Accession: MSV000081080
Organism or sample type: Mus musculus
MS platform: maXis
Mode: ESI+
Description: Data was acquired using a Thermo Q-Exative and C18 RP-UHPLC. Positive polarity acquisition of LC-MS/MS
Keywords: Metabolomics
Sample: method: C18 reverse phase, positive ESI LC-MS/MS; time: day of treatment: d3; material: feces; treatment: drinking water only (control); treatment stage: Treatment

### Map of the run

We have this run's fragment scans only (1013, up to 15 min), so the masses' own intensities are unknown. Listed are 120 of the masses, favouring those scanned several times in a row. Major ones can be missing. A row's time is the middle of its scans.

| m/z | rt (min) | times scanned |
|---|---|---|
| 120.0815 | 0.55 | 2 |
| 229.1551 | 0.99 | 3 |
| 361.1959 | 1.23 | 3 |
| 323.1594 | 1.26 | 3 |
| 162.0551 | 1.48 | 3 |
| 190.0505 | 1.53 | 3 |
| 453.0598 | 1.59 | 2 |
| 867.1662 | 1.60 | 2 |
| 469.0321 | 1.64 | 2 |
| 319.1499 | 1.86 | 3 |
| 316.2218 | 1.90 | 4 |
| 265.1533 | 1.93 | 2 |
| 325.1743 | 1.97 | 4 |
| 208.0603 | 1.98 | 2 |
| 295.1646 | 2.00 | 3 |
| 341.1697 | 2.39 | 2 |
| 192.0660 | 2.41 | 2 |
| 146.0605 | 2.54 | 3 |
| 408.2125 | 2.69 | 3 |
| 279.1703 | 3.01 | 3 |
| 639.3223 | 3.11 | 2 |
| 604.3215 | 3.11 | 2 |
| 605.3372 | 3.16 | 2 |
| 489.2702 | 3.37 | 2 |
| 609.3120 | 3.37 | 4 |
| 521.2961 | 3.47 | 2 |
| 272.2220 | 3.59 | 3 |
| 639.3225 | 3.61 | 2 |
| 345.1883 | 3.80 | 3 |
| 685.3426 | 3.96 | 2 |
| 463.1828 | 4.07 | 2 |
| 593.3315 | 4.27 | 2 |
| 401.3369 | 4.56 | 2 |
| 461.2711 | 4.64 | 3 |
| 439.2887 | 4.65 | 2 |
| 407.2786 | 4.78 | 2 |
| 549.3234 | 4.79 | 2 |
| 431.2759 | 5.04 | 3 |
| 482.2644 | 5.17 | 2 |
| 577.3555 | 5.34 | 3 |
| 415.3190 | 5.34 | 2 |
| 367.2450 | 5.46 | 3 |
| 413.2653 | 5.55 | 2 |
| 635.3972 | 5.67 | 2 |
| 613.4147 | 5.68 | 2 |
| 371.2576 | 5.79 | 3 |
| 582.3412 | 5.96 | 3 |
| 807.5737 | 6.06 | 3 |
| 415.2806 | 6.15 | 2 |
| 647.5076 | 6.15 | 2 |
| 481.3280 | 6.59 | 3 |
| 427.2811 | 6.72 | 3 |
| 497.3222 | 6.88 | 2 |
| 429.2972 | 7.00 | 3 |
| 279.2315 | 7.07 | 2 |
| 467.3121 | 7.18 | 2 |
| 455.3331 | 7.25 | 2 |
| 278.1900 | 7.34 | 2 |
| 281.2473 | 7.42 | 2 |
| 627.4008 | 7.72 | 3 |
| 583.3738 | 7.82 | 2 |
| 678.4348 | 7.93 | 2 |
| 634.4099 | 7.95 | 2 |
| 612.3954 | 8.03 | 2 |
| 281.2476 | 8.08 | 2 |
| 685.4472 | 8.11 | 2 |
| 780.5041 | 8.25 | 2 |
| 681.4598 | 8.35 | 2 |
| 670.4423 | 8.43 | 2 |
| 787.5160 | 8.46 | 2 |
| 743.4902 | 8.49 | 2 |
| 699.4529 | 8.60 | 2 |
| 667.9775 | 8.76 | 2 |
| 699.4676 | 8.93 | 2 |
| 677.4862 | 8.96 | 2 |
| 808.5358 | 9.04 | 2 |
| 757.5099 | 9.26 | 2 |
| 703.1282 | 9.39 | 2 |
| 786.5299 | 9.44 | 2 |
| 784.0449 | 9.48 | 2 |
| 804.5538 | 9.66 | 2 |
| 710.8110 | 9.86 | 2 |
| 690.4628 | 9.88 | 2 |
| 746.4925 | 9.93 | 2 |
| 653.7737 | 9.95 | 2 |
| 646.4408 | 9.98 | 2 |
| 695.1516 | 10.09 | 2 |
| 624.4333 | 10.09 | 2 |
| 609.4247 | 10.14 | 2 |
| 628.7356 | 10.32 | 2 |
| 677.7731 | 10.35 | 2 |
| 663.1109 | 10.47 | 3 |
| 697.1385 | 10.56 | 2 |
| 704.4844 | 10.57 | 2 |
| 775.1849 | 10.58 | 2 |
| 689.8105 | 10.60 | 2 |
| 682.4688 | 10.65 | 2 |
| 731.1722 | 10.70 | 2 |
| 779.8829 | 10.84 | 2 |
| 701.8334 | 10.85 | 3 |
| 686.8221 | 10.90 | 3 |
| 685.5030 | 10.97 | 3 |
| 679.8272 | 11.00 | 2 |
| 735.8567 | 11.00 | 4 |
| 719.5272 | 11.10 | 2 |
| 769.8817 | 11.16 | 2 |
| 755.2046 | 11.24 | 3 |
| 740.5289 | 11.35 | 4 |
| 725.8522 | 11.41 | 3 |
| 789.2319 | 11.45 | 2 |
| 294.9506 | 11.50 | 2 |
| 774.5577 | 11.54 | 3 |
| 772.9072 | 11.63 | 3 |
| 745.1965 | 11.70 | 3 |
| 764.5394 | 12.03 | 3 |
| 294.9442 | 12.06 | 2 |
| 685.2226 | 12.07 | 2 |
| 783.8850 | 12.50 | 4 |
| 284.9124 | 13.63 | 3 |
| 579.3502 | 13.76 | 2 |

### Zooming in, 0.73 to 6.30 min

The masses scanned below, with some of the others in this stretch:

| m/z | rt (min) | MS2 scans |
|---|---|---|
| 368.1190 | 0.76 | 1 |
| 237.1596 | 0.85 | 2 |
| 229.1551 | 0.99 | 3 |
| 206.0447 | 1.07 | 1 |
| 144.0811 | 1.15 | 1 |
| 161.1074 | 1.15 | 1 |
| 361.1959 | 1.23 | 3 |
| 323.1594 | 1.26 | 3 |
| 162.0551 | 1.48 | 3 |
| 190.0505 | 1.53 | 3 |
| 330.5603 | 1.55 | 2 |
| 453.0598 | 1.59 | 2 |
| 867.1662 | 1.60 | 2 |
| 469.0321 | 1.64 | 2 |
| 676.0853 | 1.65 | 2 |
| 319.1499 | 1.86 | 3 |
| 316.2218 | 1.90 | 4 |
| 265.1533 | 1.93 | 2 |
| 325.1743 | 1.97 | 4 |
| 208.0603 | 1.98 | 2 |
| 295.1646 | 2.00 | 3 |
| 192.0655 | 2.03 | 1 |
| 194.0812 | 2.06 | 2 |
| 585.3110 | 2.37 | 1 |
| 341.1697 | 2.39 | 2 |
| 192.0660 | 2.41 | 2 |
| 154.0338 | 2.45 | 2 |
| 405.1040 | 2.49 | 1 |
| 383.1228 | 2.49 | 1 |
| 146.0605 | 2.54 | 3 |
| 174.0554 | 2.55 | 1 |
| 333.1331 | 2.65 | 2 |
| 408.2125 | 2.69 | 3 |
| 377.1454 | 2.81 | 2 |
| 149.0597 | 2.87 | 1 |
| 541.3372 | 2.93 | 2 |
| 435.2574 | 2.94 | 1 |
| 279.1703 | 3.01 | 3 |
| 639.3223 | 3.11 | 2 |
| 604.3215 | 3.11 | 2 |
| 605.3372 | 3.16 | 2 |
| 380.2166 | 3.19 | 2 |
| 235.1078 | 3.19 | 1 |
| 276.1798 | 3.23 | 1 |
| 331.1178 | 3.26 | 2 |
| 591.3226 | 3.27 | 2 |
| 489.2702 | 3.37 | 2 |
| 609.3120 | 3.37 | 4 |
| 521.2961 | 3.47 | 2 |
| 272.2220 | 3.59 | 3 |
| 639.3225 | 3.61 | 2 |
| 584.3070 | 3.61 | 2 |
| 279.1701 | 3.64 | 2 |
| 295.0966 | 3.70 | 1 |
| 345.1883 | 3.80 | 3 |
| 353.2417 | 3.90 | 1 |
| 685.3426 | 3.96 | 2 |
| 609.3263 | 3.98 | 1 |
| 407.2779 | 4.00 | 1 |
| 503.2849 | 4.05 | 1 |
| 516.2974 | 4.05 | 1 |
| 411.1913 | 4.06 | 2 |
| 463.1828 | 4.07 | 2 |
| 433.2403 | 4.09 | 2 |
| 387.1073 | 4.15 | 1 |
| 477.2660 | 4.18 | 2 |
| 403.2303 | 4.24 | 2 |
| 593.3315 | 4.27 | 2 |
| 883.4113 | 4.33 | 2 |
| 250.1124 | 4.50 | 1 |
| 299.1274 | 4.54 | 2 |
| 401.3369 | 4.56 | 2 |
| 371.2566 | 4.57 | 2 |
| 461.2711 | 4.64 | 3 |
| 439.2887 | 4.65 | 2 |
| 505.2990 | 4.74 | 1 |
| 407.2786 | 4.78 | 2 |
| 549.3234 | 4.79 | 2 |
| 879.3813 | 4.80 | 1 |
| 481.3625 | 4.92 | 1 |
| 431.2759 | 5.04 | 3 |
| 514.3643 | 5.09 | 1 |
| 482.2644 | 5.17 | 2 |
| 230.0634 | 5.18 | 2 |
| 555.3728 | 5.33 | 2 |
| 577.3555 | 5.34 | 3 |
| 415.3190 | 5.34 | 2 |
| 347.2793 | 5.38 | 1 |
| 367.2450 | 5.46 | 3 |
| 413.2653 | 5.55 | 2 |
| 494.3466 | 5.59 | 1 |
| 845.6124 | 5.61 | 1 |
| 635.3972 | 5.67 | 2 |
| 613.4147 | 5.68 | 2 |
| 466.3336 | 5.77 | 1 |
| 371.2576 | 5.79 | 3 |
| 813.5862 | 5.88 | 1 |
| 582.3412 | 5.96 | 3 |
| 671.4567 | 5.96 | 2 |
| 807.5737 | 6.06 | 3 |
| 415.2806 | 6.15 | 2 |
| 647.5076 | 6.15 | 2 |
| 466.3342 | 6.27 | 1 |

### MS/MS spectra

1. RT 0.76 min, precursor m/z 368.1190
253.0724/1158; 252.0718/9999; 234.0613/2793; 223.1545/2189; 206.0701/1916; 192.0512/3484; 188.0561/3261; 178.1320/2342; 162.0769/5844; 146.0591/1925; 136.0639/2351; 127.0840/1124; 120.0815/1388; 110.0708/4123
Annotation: Likely formula C14H17N5O7 ([M+H]+, ion C14H18N5O7+). Likely class: Purine nucleosides.
Ranked candidates for C14H17N5O7 [M+H]+: O=C(O)CC(Nc1ncnc2c1ncn2C1CC(O)C(CO)O1)C(=O)O (in silico) 0.23; something else 0.77
Fragment ions: m/z 110.0708 C5H8N3+; m/z 120.0815 C8H10N+; m/z 136.0639 C7H8N2O+•; m/z 146.0591 C9H8NO+; m/z 188.0561 C8H6N5O+; m/z 206.0701 C13H8N3+; m/z 252.0718 C9H10N5O4+

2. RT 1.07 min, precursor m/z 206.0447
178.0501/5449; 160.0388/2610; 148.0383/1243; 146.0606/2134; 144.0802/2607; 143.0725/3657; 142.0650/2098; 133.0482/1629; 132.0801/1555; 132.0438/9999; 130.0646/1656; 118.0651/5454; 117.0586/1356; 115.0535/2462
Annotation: Likely formula C10H7NO4 ([M+H]+, ion C10H8NO4+).
Ranked candidates for C10H7NO4 [M+H]+: xanthurenic acid, O=C(O)c1cc(O)c2cccc(O)c2n1 0.23; 3-hydroxykynurenic acid, O=C(O)c1[nH]c2ccccc2c(=O)c1O 0.03; something else 0.74
Fragment ions: m/z 115.0535 C9H7+ loss of CHNO4; m/z 118.0651 C8H8N+ loss of C2O4; m/z 132.0438 C8H6NO+ loss of C2H2O3; m/z 148.0383 C8H6NO2+ loss of C2H2O2; m/z 160.0388 C9H6NO2+ loss of CH2O2; m/z 178.0501 C9H8NO3+ loss of CO

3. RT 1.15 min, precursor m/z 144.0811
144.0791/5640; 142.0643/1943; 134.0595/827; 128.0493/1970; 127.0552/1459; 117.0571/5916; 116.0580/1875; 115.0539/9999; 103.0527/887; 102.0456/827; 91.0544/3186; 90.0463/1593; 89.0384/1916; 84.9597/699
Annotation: Ion formula C10H10N+; adduct and structure open.
Fragment ions: m/z 89.0384 C7H5+ loss of C3H5N; m/z 90.0463 C7H6+•; m/z 91.0544 C7H7+ loss of C3H3N; m/z 115.0539 C9H7+ loss of CH3N; m/z 117.0571 C8H7N+•; m/z 127.0552 C10H7+ loss of NH3; m/z 128.0493 C9H6N+ loss of CH4; m/z 144.0791 C10H10N+ precursor

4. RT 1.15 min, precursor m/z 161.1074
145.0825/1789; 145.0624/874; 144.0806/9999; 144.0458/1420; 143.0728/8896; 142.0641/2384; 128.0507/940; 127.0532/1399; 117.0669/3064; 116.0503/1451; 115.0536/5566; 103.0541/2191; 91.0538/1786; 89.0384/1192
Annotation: [M+H]+ of C10H12N2, probably Tryptamine, NCCc1c[nH]c2ccccc12.
Ranked candidates for C10H12N2 [M+H]+: Tryptamine, NCCc1c[nH]c2ccccc12 0.81; something else 0.19
Fragment ions: m/z 89.0384 C7H5+ loss of C3H8N2; m/z 91.0538 C7H7+ loss of C3H6N2; m/z 103.0541 C8H7+ loss of C2H6N2; m/z 115.0536 C9H7+ loss of CH6N2; m/z 116.0503 C8H6N+ loss of C2H7N; m/z 143.0728 C10H9N+•; m/z 144.0806 C10H10N+ loss of NH3

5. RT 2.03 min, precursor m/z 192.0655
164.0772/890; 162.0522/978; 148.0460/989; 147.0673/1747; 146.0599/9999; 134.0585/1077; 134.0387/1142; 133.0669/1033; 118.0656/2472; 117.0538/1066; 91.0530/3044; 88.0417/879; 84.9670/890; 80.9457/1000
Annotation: Ion formula C10H10NO3+; adduct and structure open.
Ranked candidates for C10H9NO3 [M+H]+: 5-hydroxyindole-3-acetic acid, O=C(O)Cc1c[nH]c2ccc(O)cc12 0.11; something else 0.89
Fragment ions: m/z 91.0530 C7H7+; m/z 118.0656 C8H8N+ loss of C2H2O3; m/z 146.0599 C9H8NO+ loss of CH2O2; m/z 147.0673 C9H9NO+•

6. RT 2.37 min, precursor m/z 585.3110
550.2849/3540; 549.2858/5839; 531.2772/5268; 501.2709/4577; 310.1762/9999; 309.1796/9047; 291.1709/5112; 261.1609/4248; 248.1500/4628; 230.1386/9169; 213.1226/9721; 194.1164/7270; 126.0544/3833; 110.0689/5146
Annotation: Likely formula C27H44N4O10 ([M+H]+, ion C27H45N4O10+).
Ranked candidates for C27H44N4O10 [M+H]+: CC(C)CC(NCC(=O)C(O)C(O)C(O)CO)C(=O)N1CCCC1C(=O)N1CCCC1C(=O)N1CCCC1C(=O)O (in silico) 0.15; CCC(C)C(NCC(=O)C(O)C(O)C(O)CO)C(=O)N1CCCC1C(=O)N1CCCC1C(=O)N1CCCC1C(=O)O (in silico) 0.05; something else 0.80
Fragment ions: m/z 126.0544 C6H8NO2+; m/z 194.1164 C11H16NO2+; m/z 213.1226 C10H17N2O3+; m/z 230.1386 C11H20NO4+; m/z 248.1500 C11H22NO5+; m/z 261.1609 C15H21N2O2+; m/z 291.1709 C16H23N2O3+; m/z 309.1796 C16H25N2O4+; m/z 310.1762 C15H24N3O4+

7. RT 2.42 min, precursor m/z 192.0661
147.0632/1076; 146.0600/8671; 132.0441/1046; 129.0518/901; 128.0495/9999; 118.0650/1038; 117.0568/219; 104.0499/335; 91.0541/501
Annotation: Level 2: (2-oxo-2,3-dihydro-1H-indol-3-yl)acetic acid | C10H9NO3 | [M+H]+ | O=C(O)CC1C(O)=Nc2ccccc21.
Fragment ions: m/z 91.0541 C7H7+ benzyl/tropylium; m/z 104.0499 C7H6N+ loss of C3H4O3; m/z 118.0650 C8H8N+ loss of C2H2O3; m/z 128.0495 C9H6N+ loss of CH2O2 + H2O; m/z 132.0441 C8H6NO+ from *C1C(O)=Nc2ccccc21; m/z 146.0600 C9H8NO+ loss of CH2O2

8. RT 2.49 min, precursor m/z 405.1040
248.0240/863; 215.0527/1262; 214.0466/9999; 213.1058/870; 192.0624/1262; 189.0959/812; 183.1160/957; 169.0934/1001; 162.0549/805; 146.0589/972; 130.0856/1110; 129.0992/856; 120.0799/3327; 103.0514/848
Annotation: Elutes with scan 7, and together they fit one molecule, C10H9NO3, as [M+H]+ there and [2M+Na]+ here. That would make the ion C20H18N2NaO6+.
Fragment ions: m/z 120.0799 C8H10N+; m/z 130.0856 C6H12NO2+; m/z 146.0589 C9H8NO+; m/z 162.0549 C9H8NO2+; m/z 183.1160 C14H15+; m/z 192.0624 C8H11NNaO3+; m/z 214.0466 C10H9NNaO3+

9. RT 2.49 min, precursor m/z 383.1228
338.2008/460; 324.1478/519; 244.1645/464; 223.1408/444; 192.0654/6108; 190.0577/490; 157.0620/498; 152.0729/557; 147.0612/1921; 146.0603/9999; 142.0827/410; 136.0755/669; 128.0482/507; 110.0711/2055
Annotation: Appears at about the same time as scan 7, and the two masses fit one molecule, C10H9NO3, as [M+H]+ there and [2M+H]+ here. The ion is then C20H19N2O6+.
Fragment ions: m/z 128.0482 C9H6N+; m/z 136.0755 C8H10NO+; m/z 146.0603 C9H8NO+; m/z 192.0654 C10H10NO3+

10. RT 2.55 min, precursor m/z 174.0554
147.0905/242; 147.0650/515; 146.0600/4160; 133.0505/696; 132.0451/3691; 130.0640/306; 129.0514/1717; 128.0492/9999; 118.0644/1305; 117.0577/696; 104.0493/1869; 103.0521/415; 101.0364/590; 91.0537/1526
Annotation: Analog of (2-oxo-2,3-dihydro-1H-indol-3-yl)acetic acid (O=C(O)CC1C(O)=Nc2ccccc21); mass difference -18.0106, -H2O. (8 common, 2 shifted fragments) Ion formula C10H8NO2+. Most simply water lost: an anhydro form, or an in-source dehydration ion of the same compound, position undetermined. Treat the relationship as a lead only.
Fragment ions: m/z 91.0537 C7H7+ loss of C3HNO2; m/z 104.0493 C7H6N+ loss of C3H2O2; m/z 118.0644 C8H8N+ loss of C2O2; m/z 128.0492 C9H6N+ loss of CH2O2; m/z 132.0451 C8H6NO+ loss of C2H2O; m/z 146.0600 C9H8NO+ loss of CO

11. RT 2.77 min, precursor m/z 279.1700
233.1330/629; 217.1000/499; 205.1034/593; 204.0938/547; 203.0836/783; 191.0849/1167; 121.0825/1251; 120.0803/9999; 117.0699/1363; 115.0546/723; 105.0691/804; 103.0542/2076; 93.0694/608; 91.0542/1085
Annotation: Likely formula C15H22N2O3 ([M+H]+, ion C15H23N2O3+).
Fragment ions: m/z 91.0542 C7H7+; m/z 93.0694 C7H9+; m/z 103.0542 C8H7+; m/z 105.0691 C8H9+; m/z 115.0546 C9H7+; m/z 117.0699 C9H9+; m/z 120.0803 C8H10N+

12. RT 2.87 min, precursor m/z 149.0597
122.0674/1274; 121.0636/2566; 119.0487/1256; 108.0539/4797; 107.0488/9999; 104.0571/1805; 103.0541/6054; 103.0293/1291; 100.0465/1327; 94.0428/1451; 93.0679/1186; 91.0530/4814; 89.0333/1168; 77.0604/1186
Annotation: Likely formula C9H8O2 ([M+H]+, ion C9H9O2+).
Fragment ions: m/z 91.0530 C7H7+ loss of C2H2O2; m/z 103.0541 C8H7+ loss of CH2O2; m/z 107.0488 C7H7O+ loss of C2H2O; m/z 119.0487 C8H7O+ loss of CH2O; m/z 121.0636 C8H9O+ loss of CO

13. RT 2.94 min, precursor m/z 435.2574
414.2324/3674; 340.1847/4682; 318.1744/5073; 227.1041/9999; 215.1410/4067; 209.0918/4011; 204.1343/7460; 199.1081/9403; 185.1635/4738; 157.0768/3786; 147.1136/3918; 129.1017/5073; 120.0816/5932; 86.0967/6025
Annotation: By mass alone: 120.0816 C8H10N+, 86.0967 C5H12N+. Commonly read as 120.0816 (phenylalanine immonium), 86.0967 (leucine or isoleucine immonium), though other structures fit. Formula: undetermined. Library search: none.

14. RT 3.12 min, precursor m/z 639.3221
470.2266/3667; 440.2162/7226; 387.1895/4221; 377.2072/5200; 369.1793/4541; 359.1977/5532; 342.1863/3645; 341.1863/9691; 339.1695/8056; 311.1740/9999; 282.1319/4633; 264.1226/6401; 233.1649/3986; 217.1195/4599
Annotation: Likely formula C30H46N4O11 ([M+H]+, ion C30H47N4O11+).
Ranked candidates for C30H46N4O11 [M+H]+: CC(C)CC(NC(=O)C(Cc1ccccc1)NCC(=O)C(O)C(O)C(O)CO)C(=O)NC(C(=O)N1CCCC1C(=O)O)C(C)O (in silico) 0.15; something else 0.85
Fragment ions: m/z 217.1195 C9H17N2O4+; m/z 233.1649 C14H21N2O+; m/z 264.1226 C14H18NO4+; m/z 282.1319 C14H20NO5+; m/z 311.1740 C19H23N2O2+; m/z 339.1695 C20H23N2O3+; m/z 341.1863 C20H25N2O3+; m/z 359.1977 C20H27N2O4+; m/z 369.1793 C21H25N2O4+; m/z 377.2072 C20H29N2O5+

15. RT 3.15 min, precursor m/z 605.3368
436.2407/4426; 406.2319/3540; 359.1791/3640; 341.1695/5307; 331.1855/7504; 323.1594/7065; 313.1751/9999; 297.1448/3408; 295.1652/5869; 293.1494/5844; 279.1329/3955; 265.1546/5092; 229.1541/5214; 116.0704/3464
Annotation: Likely formula C27H48N4O11 ([M+H]+, ion C27H49N4O11+).
Fragment ions: m/z 116.0704 C5H10NO2+; m/z 229.1541 C11H21N2O3+; m/z 265.1546 C14H21N2O3+; m/z 279.1329 C14H19N2O4+; m/z 293.1494 C15H21N2O4+; m/z 295.1652 C15H23N2O4+; m/z 297.1448 C14H21N2O5+; m/z 313.1751 C15H25N2O5+; m/z 323.1594 C16H23N2O5+; m/z 331.1855 C15H27N2O6+; m/z 341.1695 C16H25N2O6+

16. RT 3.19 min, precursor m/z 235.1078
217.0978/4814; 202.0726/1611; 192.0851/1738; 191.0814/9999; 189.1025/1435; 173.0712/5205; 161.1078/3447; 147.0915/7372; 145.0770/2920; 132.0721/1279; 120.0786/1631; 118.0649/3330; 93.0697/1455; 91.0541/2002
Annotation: Likely formula C12H14N2O3 ([M+H]+, ion C12H15N2O3+).
Ranked candidates for C12H14N2O3 [M+H]+: 4-(2-hydroxyethyl)-6,7-dimethyl-1H-quinoxaline-2,3-dione, Cc1cc2[nH]c(=O)c(=O)n(CCO)c2cc1C 0.45; 6-methyl-4-morpholin-4-yl-1H-furo[3,4-c]pyridin-3-one, Cc1cc2c(c(N3CCOCC3)n1)C(=O)OC2 0.04; something else 0.51
Fragment ions: m/z 91.0541 C7H7+; m/z 93.0697 C7H9+; m/z 118.0649 C8H8N+; m/z 147.0915 C9H11N2+ loss of C3H4O3; m/z 161.1078 C10H13N2+ loss of C2H2O3; m/z 173.0712 C10H9N2O+ loss of C2H6O2; m/z 189.1025 C11H13N2O+ loss of CH2O2; m/z 191.0814 C10H11N2O2+ loss of C2H4O; m/z 202.0726 C11H10N2O2+•; m/z 217.0978 C12H13N2O2+ loss of H2O

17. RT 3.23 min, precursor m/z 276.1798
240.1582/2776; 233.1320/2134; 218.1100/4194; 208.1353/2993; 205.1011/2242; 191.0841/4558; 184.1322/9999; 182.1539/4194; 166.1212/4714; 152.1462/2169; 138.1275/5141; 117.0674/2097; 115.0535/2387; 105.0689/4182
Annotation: Tentative composition C13H26NO5+.

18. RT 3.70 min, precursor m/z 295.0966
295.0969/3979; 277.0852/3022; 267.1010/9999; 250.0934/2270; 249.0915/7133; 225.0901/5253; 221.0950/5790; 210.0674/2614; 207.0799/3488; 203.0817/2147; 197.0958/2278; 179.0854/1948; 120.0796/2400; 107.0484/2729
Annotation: Precursor ion composition C18H15O4+; no structure assigned.
Fragment ions: m/z 107.0484 C7H7O+; m/z 179.0854 C14H11+; m/z 197.0958 C14H13O+ loss of C4H2O3; m/z 207.0799 C15H11O+ loss of C3H4O3; m/z 210.0674 C14H10O2+•; m/z 221.0950 C16H13O+ loss of C2H2O3; m/z 225.0901 C15H13O2+ loss of C3H2O2; m/z 249.0915 C17H13O2+ loss of CH2O2; m/z 267.1010 C17H15O3+ loss of CO; m/z 277.0852 C18H13O3+ loss of H2O; m/z 295.0969 C18H15O4+ precursor

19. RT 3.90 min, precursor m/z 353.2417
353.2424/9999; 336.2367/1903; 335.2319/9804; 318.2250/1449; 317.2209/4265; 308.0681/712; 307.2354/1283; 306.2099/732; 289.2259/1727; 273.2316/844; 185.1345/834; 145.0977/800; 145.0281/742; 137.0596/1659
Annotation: Tentative composition C19H33N2O4+.
Fragment ions: m/z 137.0596 C8H9O2+; m/z 145.0281 C9H5O2+; m/z 145.0977 C6H13N2O2+; m/z 273.2316 C18H29N2+ loss of CH4O4; m/z 289.2259 C18H29N2O+ loss of CH2O2 + H2O; m/z 307.2354 C18H31N2O2+ loss of CH2O2; m/z 317.2209 C19H29N2O2+ loss of 2 H2O; m/z 335.2319 C19H31N2O3+ loss of H2O; m/z 353.2424 C19H33N2O4+ precursor

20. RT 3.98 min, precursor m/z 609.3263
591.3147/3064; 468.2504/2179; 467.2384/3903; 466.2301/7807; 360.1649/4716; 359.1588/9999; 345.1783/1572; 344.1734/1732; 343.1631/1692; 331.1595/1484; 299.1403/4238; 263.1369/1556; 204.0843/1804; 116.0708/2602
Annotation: Likely formula C33H44N4O7 ([M+H]+, ion C33H45N4O7+). Likely class: Tetrapyrroles and derivatives.
Fragment ions: m/z 116.0708 C5H10NO2+; m/z 263.1369 C14H19N2O3+; m/z 331.1595 C13H23N4O6+; m/z 344.1734 C22H22N3O+; m/z 359.1588 C19H23N2O5+; m/z 466.2301 C26H32N3O5+; m/z 467.2384 C28H35O6+; m/z 591.3147 C33H43N4O6+ loss of H2O

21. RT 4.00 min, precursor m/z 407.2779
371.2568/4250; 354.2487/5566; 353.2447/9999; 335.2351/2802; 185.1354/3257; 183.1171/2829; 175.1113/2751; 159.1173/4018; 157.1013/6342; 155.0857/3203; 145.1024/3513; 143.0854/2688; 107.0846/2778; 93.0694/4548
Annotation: Likely formula C24H38O5 ([M+H]+, ion C24H39O5+).
Fragment ions: m/z 93.0694 C7H9+; m/z 107.0846 C8H11+; m/z 143.0854 C11H11+; m/z 155.0857 C12H11+; m/z 157.1013 C12H13+; m/z 159.1173 C12H15+; m/z 175.1113 C12H15O+; m/z 183.1171 C14H15+; m/z 335.2351 C24H31O+; m/z 353.2447 C24H33O2+ loss of 3 H2O; m/z 371.2568 C24H35O3+ loss of 2 H2O

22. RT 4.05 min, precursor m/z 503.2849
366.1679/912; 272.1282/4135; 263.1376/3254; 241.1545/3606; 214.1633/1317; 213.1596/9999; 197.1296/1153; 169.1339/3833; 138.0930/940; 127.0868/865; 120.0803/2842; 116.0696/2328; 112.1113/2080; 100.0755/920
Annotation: Likely formula C26H38N4O6 ([M+H]+, ion C26H39N4O6+).
Fragment ions: m/z 100.0755 C5H10NO+; m/z 112.1113 C7H14N+; m/z 116.0696 C5H10NO2+; m/z 120.0803 C8H10N+; m/z 127.0868 C6H11N2O+; m/z 169.1339 C9H17N2O+; m/z 197.1296 C10H17N2O2+; m/z 213.1596 C11H21N2O2+; m/z 241.1545 C12H21N2O3+; m/z 263.1376 C14H19N2O3+; m/z 272.1282 C16H18NO3+; m/z 366.1679 C17H24N3O6+

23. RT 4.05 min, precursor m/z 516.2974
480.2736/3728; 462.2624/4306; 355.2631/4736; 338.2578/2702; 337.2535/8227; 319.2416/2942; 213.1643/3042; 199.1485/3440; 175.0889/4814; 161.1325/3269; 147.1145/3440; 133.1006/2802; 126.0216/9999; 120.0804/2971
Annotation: Likely formula C26H45NO7S ([M+H]+, ion C26H46NO7S+).
Fragment ions: m/z 120.0804 C8H10N+; m/z 126.0216 C2H8NO3S+; m/z 133.1006 C10H13+; m/z 161.1325 C12H17+; m/z 199.1485 C15H19+; m/z 213.1643 C16H21+; m/z 319.2416 C24H31+; m/z 480.2736 C26H42NO5S+ loss of 2 H2O

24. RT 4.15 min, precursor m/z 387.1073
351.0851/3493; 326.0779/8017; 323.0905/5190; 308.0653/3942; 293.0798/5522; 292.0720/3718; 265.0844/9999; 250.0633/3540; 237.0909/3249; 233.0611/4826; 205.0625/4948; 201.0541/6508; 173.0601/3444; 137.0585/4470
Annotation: Likely formula C20H18O8 ([M+H]+, ion C20H19O8+).
Ranked candidates for C20H18O8 [M+H]+: DCA-CC, COc1cc(C2Oc3c(OC)cc(C=CC(=O)O)cc3C2C(=O)O)ccc1O 0.29; COc1cc(C=C(C(=O)O)C(=Cc2ccc(O)c(OC)c2)C(=O)O)ccc1O 0.10; 8,5'-Diferulic acid, COc1cc(C=C(C(=O)O)c2cc(C=CC(=O)O)cc(OC)c2O)ccc1O 0.08; COc1cc(C=C(C(=O)O)c2c(C=CC(=O)O)ccc(OC)c2O)ccc1O 0.07; 3,4-bis(4-hydroxy-3-methoxyphenyl)hexa-2,4-dienedioic acid, COc1cc(C(=CC(=O)O)C(=CC(=O)O)c2ccc(O)c(OC)c2)ccc1O 0.03; something else 0.43
Fragment ions: m/z 137.0585 C8H9O2+; m/z 173.0601 C11H9O2+; m/z 201.0541 C12H9O3+; m/z 233.0611 C16H9O2+; m/z 237.0909 C16H13O2+; m/z 250.0633 C16H10O3+•; m/z 265.0844 C17H13O3+; m/z 292.0720 C18H12O4+•; m/z 293.0798 C18H13O4+ loss of C2H6O4; m/z 308.0653 C18H12O5+•; m/z 323.0905 C19H15O5+ loss of CH2O2 + H2O; m/z 326.0779 C18H14O6+•; m/z 351.0851 C20H15O6+ loss of 2 H2O

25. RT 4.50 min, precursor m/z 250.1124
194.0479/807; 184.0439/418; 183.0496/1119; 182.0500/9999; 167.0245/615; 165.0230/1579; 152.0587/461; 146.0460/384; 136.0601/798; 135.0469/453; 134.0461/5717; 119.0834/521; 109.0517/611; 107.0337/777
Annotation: Likely formula C11H15N5S ([M+H]+, ion C11H16N5S+).
Ranked candidates for C11H15N5S [M+H]+: N-(3-methylbut-2-enyl)-2-methylsulfanyl-7H-purin-6-amine, CSc1nc(NCC=C(C)C)c2[nH]cnc2n1 0.34; something else 0.66
Fragment ions: m/z 109.0517 C4H5N4+; m/z 134.0461 C5H4N5+; m/z 165.0230 C6H5N4S+ loss of C5H11N; m/z 182.0500 C6H8N5S+ loss of C5H8; m/z 194.0479 C7H8N5S+ loss of C4H8

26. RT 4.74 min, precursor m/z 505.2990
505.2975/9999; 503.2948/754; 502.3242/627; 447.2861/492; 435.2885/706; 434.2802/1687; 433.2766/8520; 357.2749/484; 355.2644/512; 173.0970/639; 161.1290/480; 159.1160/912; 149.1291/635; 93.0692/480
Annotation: Formula: undetermined. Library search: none.

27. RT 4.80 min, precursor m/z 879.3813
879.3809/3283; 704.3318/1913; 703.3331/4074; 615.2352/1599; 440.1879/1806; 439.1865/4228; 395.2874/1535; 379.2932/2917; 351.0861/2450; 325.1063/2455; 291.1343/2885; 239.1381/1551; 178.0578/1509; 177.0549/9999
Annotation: Tentative composition C48H55N4O12+.
Fragment ions: m/z 177.0549 C10H9O3+; m/z 239.1381 C12H19N2O3+; m/z 291.1343 C15H19N2O4+; m/z 879.3809 C48H55N4O12+ precursor

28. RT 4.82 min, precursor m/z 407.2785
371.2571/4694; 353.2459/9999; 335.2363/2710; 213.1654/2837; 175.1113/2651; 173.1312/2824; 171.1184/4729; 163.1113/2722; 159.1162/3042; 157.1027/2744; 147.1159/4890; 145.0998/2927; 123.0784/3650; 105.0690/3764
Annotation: Likely formula C24H38O5 ([M+H]+, ion C24H39O5+).
Fragment ions: m/z 105.0690 C8H9+; m/z 145.0998 C11H13+; m/z 147.1159 C11H15+; m/z 159.1162 C12H15+; m/z 163.1113 C11H15O+; m/z 173.1312 C13H17+; m/z 175.1113 C12H15O+; m/z 335.2363 C24H31O+; m/z 353.2459 C24H33O2+ loss of 3 H2O; m/z 371.2571 C24H35O3+ loss of 2 H2O

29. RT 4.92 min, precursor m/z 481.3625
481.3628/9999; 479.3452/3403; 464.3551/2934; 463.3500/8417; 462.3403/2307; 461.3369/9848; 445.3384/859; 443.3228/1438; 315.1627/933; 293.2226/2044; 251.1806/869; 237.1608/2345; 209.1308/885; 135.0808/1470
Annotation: Mass differences fit H2O to 463.3500. Tentative formulas, best first: C27H49N2O5+, score 0.85. Top candidate: [M+H]+ of C27H48N2O5. If C27H49N2O5+: fragment formulas: 463.3500 C27H47N2O4+, 445.3384 C27H45N2O3+, 293.2226 C17H29N2O2+, 251.1806 C19H23+, 237.1608 C13H21N2O2+, 209.1308 C16H17+, 135.0808 C9H11O+. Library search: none.

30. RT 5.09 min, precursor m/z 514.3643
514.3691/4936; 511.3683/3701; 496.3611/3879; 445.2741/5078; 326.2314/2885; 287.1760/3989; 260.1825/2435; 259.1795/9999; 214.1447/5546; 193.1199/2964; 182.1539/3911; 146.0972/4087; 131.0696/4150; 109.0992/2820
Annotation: By mass alone: 146.0972 C10H12N+. Formula: undetermined. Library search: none.

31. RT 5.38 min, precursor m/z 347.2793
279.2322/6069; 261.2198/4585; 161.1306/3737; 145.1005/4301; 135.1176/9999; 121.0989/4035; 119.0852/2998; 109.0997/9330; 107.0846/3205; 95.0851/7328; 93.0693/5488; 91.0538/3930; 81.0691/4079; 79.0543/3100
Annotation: Likely formula C19H38O5 ([M+H]+, ion C19H39O5+).
Ranked candidates for C19H38O5 [M+H]+: methyl 9,10,18-trihydroxyoctadecanoate, COC(=O)CCCCCCCC(O)C(O)CCCCCCCCO 0.04; 9,18-dihydroxy-10-methoxyoctadecanoic acid, COC(CCCCCCCCO)C(O)CCCCCCCC(=O)O 0.04; 10,18-dihydroxy-9-methoxyoctadecanoic acid, COC(CCCCCCCC(=O)O)C(O)CCCCCCCCO 0.04; something else 0.88
Fragment ions: m/z 79.0543 C6H7+; m/z 81.0691 C6H9+; m/z 91.0538 C7H7+; m/z 93.0693 C7H9+; m/z 95.0851 C7H11+; m/z 107.0846 C8H11+; m/z 119.0852 C9H11+; m/z 135.1176 C10H15+; m/z 145.1005 C11H13+; m/z 261.2198 C18H29O+; m/z 279.2322 C18H31O2+

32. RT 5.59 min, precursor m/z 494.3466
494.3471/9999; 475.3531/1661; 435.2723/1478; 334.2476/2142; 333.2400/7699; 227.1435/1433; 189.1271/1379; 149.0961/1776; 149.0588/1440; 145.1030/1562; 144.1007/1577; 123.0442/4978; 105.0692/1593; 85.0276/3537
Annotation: CAR 21:4;O2, C28H47NO6, [M+H]+; acylcarnitine by its class-specific fragments.
Fragment ions: m/z 85.0276 C4H5O2+; m/z 105.0692 C8H9+; m/z 123.0442 C7H7O2+; m/z 144.1007 C7H14NO2+; m/z 149.0588 C9H9O2+; m/z 149.0961 C10H13O+; m/z 189.1271 C13H17O+; m/z 227.1435 C16H19O+; m/z 333.2400 C21H33O3+; m/z 334.2476 C21H34O3+•; m/z 435.2723 C25H39O6+ loss of C3H9N; m/z 494.3471 C28H48NO6+ precursor

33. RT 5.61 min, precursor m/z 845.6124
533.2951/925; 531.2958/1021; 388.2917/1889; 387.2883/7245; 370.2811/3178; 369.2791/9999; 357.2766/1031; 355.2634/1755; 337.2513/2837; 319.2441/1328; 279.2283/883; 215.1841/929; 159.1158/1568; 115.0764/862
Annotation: Ion formula C50H85O10+; adduct and structure open.
Fragment ions: m/z 115.0764 C6H11O2+; m/z 159.1158 C12H15+; m/z 337.2513 C24H33O+; m/z 355.2634 C24H35O2+; m/z 357.2766 C24H37O2+; m/z 369.2791 C25H37O2+; m/z 387.2883 C25H39O3+; m/z 531.2958 C30H43O8+

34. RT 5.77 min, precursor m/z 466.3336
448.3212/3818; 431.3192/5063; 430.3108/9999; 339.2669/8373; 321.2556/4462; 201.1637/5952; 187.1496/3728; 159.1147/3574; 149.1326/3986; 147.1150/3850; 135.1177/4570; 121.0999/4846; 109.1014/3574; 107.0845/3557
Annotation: Likely formula C27H47NO3S ([M+H]+, ion C27H48NO3S+). Likely class: Steroids and steroid derivatives.
Ranked candidates for C27H47NO3S [M+H]+: CSCCNC(=O)CCC(C)C1CCC2C3CCC4CC(O)CCC4(C)C3CC(O)C12C 0.48; CSCCNC(=O)CCC(C)C1CCC2C3C(O)CC4CC(O)CCC4(C)C3CCC12C 0.03; something else 0.49
Fragment ions: m/z 107.0845 C8H11+; m/z 109.1014 C8H13+; m/z 121.0999 C9H13+; m/z 135.1177 C10H15+; m/z 149.1326 C11H17+; m/z 201.1637 C15H21+; m/z 321.2556 C24H33+; m/z 339.2669 C24H35O+; m/z 430.3108 C27H44NOS+ loss of 2 H2O; m/z 431.3192 C27H45NOS+•; m/z 448.3212 C27H46NO2S+ loss of H2O

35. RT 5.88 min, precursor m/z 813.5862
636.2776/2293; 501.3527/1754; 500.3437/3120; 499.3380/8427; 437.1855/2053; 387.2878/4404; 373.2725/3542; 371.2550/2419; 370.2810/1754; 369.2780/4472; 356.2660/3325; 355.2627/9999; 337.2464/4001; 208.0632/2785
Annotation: Tentative composition C49H81O9+.
Ranked candidates for C49H80O9 [M+H]+: COC(=O)CCC(C)C1CCC2C3C(O)CC4CC(OC(=O)CCC(C)C5CCC6C7C(O)CC8CC(O)CCC8(C)C7CC(O)C56C)CCC4(C)C3CC(O)C12C 0.39; CCCC(C)C1CCC2C3C(O)CC4(C(=O)OC5CCC6(C)C(C5)CC(O)C5C6CC(O)C6(C)C(C(C)CCC(=O)O)CCC56)CC(O)CCC4(C)C3CC(O)C12C 0.15; something else 0.46
Fragment ions: m/z 355.2627 C24H35O2+; m/z 369.2780 C25H37O2+; m/z 371.2550 C24H35O3+; m/z 373.2725 C24H37O3+; m/z 387.2878 C25H39O3+; m/z 499.3380 C31H47O5+; m/z 501.3527 C31H49O5+

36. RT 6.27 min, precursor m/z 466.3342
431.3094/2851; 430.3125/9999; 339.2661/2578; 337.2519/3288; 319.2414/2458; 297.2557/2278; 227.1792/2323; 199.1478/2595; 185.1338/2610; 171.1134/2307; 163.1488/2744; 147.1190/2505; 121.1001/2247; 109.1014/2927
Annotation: Mass differences fit 2 H2O to 430.3125. By mass alone: 163.1488 C12H19+, 109.1014 C8H13+. Formula: undetermined. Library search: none.

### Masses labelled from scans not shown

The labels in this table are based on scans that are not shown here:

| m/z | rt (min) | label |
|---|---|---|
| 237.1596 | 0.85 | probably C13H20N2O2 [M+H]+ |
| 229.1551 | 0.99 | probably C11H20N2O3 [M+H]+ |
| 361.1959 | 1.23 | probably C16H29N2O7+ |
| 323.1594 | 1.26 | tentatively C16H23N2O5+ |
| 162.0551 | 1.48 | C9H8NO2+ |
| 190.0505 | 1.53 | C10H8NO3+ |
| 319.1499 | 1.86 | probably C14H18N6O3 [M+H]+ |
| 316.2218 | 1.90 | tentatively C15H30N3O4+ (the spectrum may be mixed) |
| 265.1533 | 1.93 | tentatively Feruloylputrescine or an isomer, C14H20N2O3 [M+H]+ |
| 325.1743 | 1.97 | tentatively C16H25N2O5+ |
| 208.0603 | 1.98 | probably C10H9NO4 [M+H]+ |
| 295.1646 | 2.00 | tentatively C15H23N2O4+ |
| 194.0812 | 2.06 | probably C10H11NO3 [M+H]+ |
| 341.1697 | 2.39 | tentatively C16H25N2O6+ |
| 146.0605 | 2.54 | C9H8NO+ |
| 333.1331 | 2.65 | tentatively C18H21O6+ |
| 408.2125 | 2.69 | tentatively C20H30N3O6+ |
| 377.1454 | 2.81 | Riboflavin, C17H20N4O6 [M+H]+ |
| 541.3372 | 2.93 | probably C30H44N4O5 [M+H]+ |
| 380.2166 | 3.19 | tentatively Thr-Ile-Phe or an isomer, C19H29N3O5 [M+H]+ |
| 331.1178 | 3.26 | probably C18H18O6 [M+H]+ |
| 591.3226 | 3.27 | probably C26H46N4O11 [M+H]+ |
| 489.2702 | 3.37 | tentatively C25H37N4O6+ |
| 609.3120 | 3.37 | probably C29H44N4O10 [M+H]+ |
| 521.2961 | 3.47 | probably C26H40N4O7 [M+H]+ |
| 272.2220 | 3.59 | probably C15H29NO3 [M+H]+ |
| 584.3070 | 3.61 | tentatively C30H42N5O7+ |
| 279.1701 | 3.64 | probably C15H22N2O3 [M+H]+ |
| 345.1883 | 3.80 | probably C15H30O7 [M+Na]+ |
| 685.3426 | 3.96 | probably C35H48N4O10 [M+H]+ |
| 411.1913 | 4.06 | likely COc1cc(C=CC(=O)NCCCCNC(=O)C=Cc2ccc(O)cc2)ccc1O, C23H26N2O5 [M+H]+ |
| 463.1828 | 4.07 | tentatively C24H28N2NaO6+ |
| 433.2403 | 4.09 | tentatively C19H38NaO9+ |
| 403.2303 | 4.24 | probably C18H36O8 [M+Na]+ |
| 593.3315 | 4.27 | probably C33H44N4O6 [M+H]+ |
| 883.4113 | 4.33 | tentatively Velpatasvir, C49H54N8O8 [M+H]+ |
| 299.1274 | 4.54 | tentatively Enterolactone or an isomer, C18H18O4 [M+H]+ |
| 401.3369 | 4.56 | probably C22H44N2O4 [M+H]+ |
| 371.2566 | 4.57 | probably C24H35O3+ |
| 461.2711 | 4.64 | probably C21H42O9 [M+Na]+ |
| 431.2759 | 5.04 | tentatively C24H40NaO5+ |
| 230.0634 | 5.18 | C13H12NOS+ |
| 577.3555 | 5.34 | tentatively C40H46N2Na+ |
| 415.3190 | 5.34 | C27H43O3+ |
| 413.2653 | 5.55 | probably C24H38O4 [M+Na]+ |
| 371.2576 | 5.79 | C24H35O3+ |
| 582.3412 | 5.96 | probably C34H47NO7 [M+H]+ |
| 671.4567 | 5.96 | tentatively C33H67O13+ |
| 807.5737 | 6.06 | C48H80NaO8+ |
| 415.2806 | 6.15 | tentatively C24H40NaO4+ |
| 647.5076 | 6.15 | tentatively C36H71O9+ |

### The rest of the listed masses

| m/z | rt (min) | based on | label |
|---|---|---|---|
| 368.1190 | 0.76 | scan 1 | probably C14H17N5O7 [M+H]+ |
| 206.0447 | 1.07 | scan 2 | probably C10H7NO4 [M+H]+ |
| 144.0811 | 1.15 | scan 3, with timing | probably [M+H-NH3]+ of the molecule that gives 161.1074 (likely Tryptamine) |
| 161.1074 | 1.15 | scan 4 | likely Tryptamine, C10H12N2 [M+H]+ |
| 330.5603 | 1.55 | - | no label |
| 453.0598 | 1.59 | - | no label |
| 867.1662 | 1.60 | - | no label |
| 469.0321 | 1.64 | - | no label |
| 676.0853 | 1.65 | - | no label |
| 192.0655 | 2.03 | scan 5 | C10H10NO3+ |
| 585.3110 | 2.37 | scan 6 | probably C27H44N4O10 [M+H]+ |
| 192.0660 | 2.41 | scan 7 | putatively (2-oxo-2,3-dihydro-1H-indol-3-yl)acetic acid, C10H9NO3 [M+H]+ |
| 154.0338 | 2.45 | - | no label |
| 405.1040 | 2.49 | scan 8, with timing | probably [2M+Na]+ of the molecule that gives 192.0660 (putatively (2-oxo-2,3-dihydro-1H-indol-3-yl)acetic acid) |
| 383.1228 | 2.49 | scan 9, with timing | probably [2M+H]+ of the molecule that gives 192.0660 (putatively (2-oxo-2,3-dihydro-1H-indol-3-yl)acetic acid) |
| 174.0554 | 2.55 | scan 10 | C10H8NO2+ |
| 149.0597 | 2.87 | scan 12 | probably C9H8O2 [M+H]+ |
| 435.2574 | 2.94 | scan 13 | no label |
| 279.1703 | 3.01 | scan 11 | probably C15H22N2O3 [M+H]+ |
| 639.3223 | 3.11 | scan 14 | probably C30H46N4O11 [M+H]+ |
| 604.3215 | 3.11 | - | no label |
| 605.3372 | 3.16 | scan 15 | probably C27H48N4O11 [M+H]+ |
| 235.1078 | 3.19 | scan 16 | probably C12H14N2O3 [M+H]+ |
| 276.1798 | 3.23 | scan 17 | tentatively C13H26NO5+ |
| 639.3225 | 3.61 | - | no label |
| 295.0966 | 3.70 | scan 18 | C18H15O4+ |
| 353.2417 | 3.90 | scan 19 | tentatively C19H33N2O4+ |
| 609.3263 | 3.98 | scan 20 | probably C33H44N4O7 [M+H]+ |
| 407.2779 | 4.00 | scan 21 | probably C24H38O5 [M+H]+ |
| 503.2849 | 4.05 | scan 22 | probably C26H38N4O6 [M+H]+ |
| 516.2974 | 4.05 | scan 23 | probably C26H45NO7S [M+H]+ |
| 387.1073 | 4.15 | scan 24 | probably C20H18O8 [M+H]+ |
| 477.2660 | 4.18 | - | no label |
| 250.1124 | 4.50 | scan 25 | probably C11H15N5S [M+H]+ |
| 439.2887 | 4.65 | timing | probably [M+H]+ of the molecule that gives 461.2711 (C21H42O9) |
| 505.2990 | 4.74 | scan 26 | no label |
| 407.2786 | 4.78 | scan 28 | probably C24H38O5 [M+H]+ |
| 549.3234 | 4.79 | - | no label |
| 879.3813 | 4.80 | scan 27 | tentatively C48H55N4O12+ |
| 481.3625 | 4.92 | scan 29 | no label |
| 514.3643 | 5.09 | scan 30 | no label |
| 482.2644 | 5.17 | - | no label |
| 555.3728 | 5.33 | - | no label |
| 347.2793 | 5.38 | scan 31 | probably C19H38O5 [M+H]+ |
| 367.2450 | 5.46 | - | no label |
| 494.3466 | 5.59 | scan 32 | CAR 21:4;O2, C28H47NO6 [M+H]+ |
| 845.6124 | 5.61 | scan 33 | C50H85O10+ |
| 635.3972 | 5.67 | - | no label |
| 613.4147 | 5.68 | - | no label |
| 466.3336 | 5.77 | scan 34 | probably C27H47NO3S [M+H]+ |
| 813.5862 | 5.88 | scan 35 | tentatively C49H81O9+ |
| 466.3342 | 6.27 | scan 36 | no label |

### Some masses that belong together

- At 1.15 min, 2 masses probably come from one molecule, likely Tryptamine (C10H12N2): 161.1074 [M+H]+ and 144.0811 [M+H-NH3]+.
- At 2.41 min, 3 masses probably come from one molecule, putatively (2-oxo-2,3-dihydro-1H-indol-3-yl)acetic acid (C10H9NO3): 192.0660 [M+H]+, 383.1228 [2M+H]+ and 405.1040 [2M+Na]+.
- At 4.64 min, 2 masses probably come from one molecule, C21H42O9: 461.2711 [M+Na]+ and 439.2887 [M+H]+.